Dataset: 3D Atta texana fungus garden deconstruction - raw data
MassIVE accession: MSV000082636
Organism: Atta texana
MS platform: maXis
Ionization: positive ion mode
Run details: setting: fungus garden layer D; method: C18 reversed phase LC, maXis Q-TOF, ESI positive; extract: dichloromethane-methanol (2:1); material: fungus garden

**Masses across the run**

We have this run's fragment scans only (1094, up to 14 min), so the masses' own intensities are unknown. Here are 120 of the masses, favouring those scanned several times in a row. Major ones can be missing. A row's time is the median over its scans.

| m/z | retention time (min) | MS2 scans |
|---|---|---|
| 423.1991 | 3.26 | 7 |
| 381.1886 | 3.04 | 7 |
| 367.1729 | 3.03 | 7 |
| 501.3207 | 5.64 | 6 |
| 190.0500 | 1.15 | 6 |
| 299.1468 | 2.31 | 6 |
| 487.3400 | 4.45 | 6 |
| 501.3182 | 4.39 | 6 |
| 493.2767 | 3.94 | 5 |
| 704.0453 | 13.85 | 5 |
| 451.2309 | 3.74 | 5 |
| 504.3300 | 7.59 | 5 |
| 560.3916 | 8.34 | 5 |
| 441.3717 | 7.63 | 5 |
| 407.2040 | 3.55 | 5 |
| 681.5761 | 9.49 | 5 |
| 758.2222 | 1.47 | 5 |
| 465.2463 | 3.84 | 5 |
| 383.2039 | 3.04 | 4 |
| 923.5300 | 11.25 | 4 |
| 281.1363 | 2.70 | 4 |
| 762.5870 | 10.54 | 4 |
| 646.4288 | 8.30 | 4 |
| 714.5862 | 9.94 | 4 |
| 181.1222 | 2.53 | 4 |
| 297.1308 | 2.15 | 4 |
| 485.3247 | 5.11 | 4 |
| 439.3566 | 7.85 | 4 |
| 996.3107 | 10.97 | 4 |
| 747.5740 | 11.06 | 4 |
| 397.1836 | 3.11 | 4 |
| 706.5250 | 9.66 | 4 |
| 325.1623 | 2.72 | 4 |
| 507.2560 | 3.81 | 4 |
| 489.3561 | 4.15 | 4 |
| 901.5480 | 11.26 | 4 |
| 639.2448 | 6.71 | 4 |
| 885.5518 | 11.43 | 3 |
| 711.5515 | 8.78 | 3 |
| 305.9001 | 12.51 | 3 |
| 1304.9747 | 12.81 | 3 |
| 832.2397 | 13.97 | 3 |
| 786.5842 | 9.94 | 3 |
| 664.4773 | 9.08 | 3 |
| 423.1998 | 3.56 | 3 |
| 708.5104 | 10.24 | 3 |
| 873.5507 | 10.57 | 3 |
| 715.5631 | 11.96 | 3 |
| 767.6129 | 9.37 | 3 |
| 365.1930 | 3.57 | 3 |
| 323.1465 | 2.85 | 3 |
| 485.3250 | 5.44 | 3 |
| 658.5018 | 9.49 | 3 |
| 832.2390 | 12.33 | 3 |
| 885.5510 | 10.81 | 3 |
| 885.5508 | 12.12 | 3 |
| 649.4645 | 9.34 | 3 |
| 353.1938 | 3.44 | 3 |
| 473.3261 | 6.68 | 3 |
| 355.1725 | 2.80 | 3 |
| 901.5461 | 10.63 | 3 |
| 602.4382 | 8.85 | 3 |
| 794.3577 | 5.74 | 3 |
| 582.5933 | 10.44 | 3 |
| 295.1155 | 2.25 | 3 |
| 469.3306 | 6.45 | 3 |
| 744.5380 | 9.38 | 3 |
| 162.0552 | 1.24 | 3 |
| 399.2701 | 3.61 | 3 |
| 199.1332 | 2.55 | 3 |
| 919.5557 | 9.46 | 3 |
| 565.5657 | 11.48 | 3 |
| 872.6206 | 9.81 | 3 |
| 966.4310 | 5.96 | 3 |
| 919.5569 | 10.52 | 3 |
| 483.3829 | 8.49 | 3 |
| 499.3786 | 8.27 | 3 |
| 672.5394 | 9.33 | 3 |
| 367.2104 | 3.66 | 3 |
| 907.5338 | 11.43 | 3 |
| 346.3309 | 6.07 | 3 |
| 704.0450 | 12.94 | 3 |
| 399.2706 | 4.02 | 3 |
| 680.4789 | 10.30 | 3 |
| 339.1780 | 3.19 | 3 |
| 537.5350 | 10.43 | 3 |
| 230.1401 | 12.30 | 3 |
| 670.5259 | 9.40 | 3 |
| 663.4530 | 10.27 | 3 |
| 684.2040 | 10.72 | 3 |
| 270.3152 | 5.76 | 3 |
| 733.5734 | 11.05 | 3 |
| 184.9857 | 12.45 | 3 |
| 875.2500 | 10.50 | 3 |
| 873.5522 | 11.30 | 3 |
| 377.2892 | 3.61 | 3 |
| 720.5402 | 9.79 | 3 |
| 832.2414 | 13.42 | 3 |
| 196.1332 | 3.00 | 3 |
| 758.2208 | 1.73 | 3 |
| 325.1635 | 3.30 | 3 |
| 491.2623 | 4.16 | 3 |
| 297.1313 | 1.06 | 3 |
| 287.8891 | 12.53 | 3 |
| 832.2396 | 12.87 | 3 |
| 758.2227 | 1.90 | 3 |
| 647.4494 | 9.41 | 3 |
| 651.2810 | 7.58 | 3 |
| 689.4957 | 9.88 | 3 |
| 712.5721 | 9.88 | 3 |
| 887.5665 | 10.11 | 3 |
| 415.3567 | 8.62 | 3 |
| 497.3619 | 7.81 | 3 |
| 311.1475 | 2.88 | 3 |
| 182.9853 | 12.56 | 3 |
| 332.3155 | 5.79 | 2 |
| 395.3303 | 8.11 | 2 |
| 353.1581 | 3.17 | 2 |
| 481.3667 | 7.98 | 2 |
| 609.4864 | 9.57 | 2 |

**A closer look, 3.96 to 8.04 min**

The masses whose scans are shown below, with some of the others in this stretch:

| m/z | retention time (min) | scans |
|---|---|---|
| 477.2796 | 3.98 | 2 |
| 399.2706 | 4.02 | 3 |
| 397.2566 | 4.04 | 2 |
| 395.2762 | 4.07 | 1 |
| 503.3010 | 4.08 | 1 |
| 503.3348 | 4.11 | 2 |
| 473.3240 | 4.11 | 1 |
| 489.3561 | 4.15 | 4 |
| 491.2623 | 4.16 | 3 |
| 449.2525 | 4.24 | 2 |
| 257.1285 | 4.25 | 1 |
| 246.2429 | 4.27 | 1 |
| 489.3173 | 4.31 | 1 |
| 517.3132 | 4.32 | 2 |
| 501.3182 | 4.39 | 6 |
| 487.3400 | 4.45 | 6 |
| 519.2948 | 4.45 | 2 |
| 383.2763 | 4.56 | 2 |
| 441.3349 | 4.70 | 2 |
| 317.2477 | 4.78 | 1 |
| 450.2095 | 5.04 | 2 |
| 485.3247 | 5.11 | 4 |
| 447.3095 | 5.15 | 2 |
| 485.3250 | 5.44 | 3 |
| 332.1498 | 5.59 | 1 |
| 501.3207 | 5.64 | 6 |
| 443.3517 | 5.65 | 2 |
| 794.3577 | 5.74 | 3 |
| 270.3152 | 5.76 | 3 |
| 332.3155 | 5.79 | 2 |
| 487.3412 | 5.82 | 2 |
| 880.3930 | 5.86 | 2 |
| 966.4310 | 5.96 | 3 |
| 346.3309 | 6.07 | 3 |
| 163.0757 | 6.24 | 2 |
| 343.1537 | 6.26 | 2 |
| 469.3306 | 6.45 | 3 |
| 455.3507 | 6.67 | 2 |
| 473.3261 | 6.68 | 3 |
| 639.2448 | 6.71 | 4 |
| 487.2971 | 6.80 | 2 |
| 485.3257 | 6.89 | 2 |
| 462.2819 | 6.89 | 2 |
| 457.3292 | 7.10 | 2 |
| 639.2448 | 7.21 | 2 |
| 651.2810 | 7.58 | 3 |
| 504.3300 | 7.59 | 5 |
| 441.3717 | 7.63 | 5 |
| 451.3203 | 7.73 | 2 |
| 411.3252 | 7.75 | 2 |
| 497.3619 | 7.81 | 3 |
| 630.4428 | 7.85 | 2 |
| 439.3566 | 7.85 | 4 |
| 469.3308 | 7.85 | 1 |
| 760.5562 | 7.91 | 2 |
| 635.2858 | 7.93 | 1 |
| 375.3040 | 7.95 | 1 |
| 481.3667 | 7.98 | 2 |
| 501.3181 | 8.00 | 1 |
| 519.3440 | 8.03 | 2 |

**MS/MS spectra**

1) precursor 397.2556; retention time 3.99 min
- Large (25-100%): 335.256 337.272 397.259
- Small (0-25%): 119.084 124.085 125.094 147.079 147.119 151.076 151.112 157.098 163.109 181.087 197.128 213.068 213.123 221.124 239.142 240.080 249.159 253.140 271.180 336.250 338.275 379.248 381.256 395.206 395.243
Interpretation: Tentative composition C22H37O6+. This scan alone may not settle the call. Estimated probability 0.54.
Peaks: 397.259 C22H37O6+ precursor; 379.248 C22H35O5+; 151.112 C10H15O+

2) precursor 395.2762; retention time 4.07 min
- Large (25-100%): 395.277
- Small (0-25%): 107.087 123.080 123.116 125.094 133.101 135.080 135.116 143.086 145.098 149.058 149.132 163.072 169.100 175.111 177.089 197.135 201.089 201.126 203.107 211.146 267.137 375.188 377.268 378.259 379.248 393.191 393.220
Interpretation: Likely formula C21H40O5 ([M+Na]+, ion C21H40NaO5+). This ion alone may not settle the call. Estimated probability 0.88.
Peaks: 395.277 C21H40NaO5+ precursor; 377.268 C21H38NaO4+; 177.089 C9H14NaO2+; 175.111 C12H15O+; 169.100 C13H13+; 163.072 C8H12NaO2+; 149.132 C11H17+; 143.086 C11H11+; 135.116 C10H15+; 135.080 C9H11O+; 133.101 C10H13+; 125.094 C6H14NaO+; 123.080 C8H11O+

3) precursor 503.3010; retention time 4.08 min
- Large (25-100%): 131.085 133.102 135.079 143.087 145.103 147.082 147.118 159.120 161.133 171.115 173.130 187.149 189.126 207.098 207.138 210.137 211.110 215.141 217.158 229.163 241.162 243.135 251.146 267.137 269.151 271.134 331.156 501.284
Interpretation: Tentative composition C30H39N4O3+. Estimated probability 0.58.
Peaks: 271.134 C17H19O3+; 269.151 C16H19N3O+•; 267.137 C18H19O2+; 243.135 C14H17N3O+•; 217.158 C15H21O+; 215.141 C13H17N3+•; 211.110 C13H13N3+•; 210.137 C11H18N2O2+•; 207.138 C13H19O2+; 189.126 C13H17O+; 161.133 C12H17+; 147.118 C11H15+; 135.079 C7H9N3+•; 131.085 C10H11+

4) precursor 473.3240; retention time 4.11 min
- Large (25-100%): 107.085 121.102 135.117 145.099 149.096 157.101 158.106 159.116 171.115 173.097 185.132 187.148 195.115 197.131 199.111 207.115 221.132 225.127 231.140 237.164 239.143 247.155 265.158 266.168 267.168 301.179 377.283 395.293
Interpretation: Tentative composition C29H45O5+. Estimated probability 0.58.
Peaks: 395.293 C27H39O2+; 377.283 C27H37O+; 301.179 C19H25O3+; 266.168 C19H22O+•; 247.155 C12H23O5+; 239.143 C17H19O+; 237.164 C18H21+; 225.127 C16H17O+; 221.132 C17H17+; 199.111 C14H15O+; 197.131 C15H17+; 187.148 C14H19+; 185.132 C14H17+; 159.116 C12H15+; 157.101 C12H13+; 149.096 C10H13O+; 135.117 C10H15+; 121.102 C9H13+; 107.085 C8H11+
Possible structures for C29H44O5 [M+H]+ (probability): Hecogenin acetate, CC(=O)OC1CCC2(C)C(CCC3C2CC(=O)C2(C)C3CC3OC4(CCC(C)CO4)C(C)C32)C1 (0.09); CC(=O)OC1CCC2(C)C(CCC3C2CC(=O)C2(C)C3CC3OC4(CCC(C)(C)O4)C(C)C32)C1 (0.03); other (0.88)

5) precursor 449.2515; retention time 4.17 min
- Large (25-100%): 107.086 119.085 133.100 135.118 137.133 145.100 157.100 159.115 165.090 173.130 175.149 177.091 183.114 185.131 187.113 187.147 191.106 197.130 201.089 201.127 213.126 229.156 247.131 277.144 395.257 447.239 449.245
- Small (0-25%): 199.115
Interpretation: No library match. No formula scored well. Low-mass fragments fit 157.100 C12H13+, 145.100 C11H13+, 119.085 C9H11+, 107.086 C8H11+.

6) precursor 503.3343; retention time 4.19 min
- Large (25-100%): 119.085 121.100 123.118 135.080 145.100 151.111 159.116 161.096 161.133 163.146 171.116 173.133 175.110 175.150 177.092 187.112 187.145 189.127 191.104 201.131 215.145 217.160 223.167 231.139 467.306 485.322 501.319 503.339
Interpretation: Tentative composition C30H47O6+. This scan alone may not settle the call.

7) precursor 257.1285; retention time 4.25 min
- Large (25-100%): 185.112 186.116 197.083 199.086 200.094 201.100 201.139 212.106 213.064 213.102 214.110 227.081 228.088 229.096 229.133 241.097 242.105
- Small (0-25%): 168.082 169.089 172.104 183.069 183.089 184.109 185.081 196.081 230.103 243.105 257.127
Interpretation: Tentative composition C15H17N2O2+. Estimated probability 0.82.
Peaks: 257.127 C15H17N2O2+ precursor; 242.105 C14H14N2O2+•; 241.097 C14H13N2O2+; 229.133 C14H17N2O+; 229.096 C13H13N2O2+; 228.088 C13H12N2O2+•; 227.081 C13H11N2O2+; 214.110 C13H14N2O+•; 213.102 C13H13N2O+; 212.106 C14H14NO+; 201.139 C13H17N2+; 200.094 C12H12N2O+•; 199.086 C12H11N2O+; 197.083 C13H11NO+•; 169.089 C12H11N+•

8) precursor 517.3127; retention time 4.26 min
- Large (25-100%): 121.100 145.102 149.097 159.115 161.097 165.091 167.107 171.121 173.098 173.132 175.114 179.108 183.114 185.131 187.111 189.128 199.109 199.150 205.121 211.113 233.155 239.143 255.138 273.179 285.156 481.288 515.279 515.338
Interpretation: Tentative composition C30H45O7+. This scan alone may not settle the call.

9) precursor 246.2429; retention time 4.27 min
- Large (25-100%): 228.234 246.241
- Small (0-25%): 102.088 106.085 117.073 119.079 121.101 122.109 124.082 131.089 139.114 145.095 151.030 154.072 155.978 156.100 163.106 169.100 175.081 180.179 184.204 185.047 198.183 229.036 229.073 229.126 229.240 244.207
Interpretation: Tentative composition C14H32NO2+.

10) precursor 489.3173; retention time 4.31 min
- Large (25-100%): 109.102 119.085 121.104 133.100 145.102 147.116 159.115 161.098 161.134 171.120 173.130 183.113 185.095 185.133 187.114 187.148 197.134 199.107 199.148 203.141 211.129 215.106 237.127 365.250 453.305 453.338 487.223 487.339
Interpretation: Tentative composition C27H46NaO6+.

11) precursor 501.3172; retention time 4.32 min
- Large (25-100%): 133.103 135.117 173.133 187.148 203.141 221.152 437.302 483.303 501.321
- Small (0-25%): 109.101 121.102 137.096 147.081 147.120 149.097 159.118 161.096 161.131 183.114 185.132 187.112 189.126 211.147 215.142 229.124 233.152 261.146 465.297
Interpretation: Tentative composition C28H46NaO6+. Estimated probability 0.51.
Peaks: 501.321 C28H46NaO6+ precursor; 437.302 C27H42NaO3+; 261.146 C14H22NaO3+; 233.152 C15H21O2+; 221.152 C12H22NaO2+; 215.142 C15H19O+; 203.141 C12H20NaO+; 189.126 C13H17O+; 187.148 C14H19+; 187.112 C13H15O+; 185.132 C14H17+; 161.096 C11H13O+; 147.081 C10H11O+; 137.096 C9H13O+; 135.117 C10H15+; 121.102 C9H13+; 109.101 C8H13+

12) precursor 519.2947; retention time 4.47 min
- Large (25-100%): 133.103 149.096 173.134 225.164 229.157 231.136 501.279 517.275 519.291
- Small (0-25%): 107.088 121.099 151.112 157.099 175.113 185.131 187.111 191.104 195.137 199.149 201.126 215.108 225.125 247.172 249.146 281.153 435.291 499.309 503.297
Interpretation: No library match. No formula scored well. Low-mass fragments fit 151.112 C10H15O+, 149.096 C10H13O+.

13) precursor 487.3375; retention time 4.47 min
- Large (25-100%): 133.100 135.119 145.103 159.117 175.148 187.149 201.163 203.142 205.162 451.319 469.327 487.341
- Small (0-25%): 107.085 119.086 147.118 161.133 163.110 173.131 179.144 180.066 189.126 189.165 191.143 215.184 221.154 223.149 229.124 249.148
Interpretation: Tentative composition C30H47O5+. Estimated probability 0.89.
Peaks: 487.341 C30H47O5+ precursor; 451.319 C30H43O3+; 249.148 C15H21O3+; 223.149 C17H19+; 221.154 C14H21O2+; 203.142 C14H19O+; 201.163 C15H21+; 191.143 C13H19O+; 189.126 C13H17O+; 187.149 C14H19+; 175.148 C13H19+; 161.133 C12H17+; 159.117 C12H15+; 133.100 C10H13+; 119.086 C9H11+; 107.085 C8H11+

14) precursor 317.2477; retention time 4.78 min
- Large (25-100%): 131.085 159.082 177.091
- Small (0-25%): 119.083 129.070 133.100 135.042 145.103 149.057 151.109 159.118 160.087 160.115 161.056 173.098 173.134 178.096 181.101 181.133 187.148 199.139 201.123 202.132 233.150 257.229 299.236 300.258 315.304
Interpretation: Composition C21H33O2+; not identified further. Estimated probability 0.99.
Peaks: 299.236 C21H31O+; 187.148 C14H19+; 177.091 C11H13O2+; 131.085 C10H11+; 129.070 C10H9+
Possible structures for C21H32O2 [M+H]+ (probability): Norboletone, CCC1(O)CCC2C3CCC4=CC(=O)CCC4C3CCC21CC (0.24); other (0.76)

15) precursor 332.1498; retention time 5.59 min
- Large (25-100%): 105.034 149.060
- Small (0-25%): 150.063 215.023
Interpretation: Best structure, with high confidence: Diethylene glycol dibenzoate, O=C(OCCOCCOC(=O)c1ccccc1)c1ccccc1 (C18H18O5, [M+NH4]+). Estimated probability 0.97. Likely class: Benzene and substituted derivatives.
Peaks: 149.060 C9H9O2+ (*CCOC(=O)c1ccccc1); 105.034 C7H5O+ benzoyl
Possible structures for C18H18O5 [M+NH4]+ (probability): Diethylene glycol dibenzoate, O=C(OCCOCCOC(=O)c1ccccc1)c1ccccc1 (0.97); other (0.03)

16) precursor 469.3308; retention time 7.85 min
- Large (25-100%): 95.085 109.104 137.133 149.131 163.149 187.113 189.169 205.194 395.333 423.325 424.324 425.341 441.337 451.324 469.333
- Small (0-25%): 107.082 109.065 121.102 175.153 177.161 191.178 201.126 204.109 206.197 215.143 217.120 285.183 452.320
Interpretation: Tentative composition C30H45O4+. This ion alone may not settle the call.

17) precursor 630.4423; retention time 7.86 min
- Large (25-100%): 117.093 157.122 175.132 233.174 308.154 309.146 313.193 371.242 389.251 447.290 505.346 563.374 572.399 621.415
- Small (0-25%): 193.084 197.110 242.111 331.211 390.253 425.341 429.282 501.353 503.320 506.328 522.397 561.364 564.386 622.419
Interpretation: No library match. No formula scored well. Low-mass fragments fit 157.122 C9H17O2+.

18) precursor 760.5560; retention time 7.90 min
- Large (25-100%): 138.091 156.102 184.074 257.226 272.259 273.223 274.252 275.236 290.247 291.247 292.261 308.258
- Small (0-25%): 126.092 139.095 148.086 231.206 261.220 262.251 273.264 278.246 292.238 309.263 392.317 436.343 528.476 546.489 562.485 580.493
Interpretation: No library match. No formula scored well. Losses from the precursor: C6H12O6 to 580.493. Low-mass fragments fit 156.102 C8H14NO2+, 148.086 C8H10N3+, 138.091 C8H12NO+, 126.092 C7H12NO+.

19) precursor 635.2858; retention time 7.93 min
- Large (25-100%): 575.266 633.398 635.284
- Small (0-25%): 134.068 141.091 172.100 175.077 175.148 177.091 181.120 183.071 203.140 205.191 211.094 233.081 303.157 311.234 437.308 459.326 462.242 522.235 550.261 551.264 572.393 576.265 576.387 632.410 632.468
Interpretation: Tentative composition C37H39N4O6+. This scan alone may not settle the call.

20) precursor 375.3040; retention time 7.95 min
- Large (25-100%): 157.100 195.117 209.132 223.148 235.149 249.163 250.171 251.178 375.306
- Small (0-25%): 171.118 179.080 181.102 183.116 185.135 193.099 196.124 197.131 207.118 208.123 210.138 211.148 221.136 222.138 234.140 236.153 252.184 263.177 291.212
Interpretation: Tentative composition C28H39+. This scan alone may not settle the call. Estimated probability 0.76.
Peaks: 375.306 C28H39+ precursor; 291.212 C22H27+; 251.178 C19H23+; 250.171 C19H22+•; 249.163 C19H21+; 234.140 C18H18+•; 223.148 C17H19+; 211.148 C16H19+; 209.132 C16H17+; 207.118 C16H15+; 197.131 C15H17+; 196.124 C15H16+•; 195.117 C15H15+; 183.116 C14H15+; 157.100 C12H13+

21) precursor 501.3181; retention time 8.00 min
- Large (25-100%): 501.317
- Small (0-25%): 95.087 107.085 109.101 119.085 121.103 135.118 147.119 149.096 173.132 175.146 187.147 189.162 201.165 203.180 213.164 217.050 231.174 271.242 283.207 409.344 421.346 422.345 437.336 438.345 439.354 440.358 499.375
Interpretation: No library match. No formula scored well. Low-mass fragments fit 173.132 C13H17+, 149.096 C10H13O+, 119.085 C9H11+, 109.101 C8H13+, 107.085 C8H11+.

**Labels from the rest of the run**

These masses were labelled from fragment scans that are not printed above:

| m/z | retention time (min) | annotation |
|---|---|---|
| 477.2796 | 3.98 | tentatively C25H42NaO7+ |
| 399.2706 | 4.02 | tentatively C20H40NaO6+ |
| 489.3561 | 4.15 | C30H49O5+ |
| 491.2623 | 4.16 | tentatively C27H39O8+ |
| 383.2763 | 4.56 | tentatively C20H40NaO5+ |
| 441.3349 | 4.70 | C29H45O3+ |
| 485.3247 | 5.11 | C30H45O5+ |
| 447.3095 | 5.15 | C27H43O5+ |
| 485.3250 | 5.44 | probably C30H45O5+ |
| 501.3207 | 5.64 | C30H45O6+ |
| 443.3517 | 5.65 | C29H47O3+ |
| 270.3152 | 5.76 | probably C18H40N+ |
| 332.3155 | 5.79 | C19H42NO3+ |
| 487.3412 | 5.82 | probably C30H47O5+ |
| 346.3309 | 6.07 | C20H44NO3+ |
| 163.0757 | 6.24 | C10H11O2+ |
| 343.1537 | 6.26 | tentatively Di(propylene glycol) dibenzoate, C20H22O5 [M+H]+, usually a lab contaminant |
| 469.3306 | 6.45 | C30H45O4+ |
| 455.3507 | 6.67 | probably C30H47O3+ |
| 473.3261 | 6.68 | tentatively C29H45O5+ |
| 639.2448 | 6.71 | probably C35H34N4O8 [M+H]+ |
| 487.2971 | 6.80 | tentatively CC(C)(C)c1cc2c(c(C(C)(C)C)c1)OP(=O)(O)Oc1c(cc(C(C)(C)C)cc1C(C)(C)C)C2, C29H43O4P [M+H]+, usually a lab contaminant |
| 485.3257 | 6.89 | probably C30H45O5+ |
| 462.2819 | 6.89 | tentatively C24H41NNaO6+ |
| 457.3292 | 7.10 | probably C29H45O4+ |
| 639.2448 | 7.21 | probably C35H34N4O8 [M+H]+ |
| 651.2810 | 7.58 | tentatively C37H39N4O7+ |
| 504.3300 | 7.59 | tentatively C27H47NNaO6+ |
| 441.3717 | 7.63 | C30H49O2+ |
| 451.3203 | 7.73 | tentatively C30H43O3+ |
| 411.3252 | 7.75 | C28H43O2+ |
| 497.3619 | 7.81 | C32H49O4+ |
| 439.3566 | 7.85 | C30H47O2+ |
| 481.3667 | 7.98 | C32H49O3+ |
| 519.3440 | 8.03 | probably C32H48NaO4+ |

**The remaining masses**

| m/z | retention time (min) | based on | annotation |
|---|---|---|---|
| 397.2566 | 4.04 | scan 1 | tentatively C22H37O6+ |
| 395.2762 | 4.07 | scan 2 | probably C21H40O5 [M+Na]+ |
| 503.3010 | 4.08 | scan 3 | tentatively C30H39N4O3+ |
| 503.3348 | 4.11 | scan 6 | tentatively C30H47O6+ |
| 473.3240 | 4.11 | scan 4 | tentatively C29H45O5+ |
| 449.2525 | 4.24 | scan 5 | not assigned |
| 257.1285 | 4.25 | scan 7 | tentatively C15H17N2O2+ |
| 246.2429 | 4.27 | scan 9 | tentatively C14H32NO2+ |
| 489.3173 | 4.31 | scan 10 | tentatively C27H46NaO6+ |
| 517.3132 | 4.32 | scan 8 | tentatively C30H45O7+ |
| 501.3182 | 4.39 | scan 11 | tentatively C28H46NaO6+ |
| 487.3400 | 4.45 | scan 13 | tentatively C30H47O5+ |
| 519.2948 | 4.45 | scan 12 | not assigned |
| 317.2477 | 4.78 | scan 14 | C21H33O2+ |
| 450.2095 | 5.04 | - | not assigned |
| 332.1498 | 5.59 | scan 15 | Diethylene glycol dibenzoate, C18H18O5 [M+NH4]+, usually a lab contaminant |
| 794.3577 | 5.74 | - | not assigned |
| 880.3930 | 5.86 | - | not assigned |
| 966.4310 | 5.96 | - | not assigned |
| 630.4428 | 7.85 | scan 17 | not assigned |
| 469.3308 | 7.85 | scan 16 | tentatively C30H45O4+ |
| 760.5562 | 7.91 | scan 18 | not assigned |
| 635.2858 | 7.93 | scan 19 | tentatively C37H39N4O6+ |
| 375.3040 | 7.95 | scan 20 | tentatively C28H39+ |
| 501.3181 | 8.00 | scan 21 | not assigned |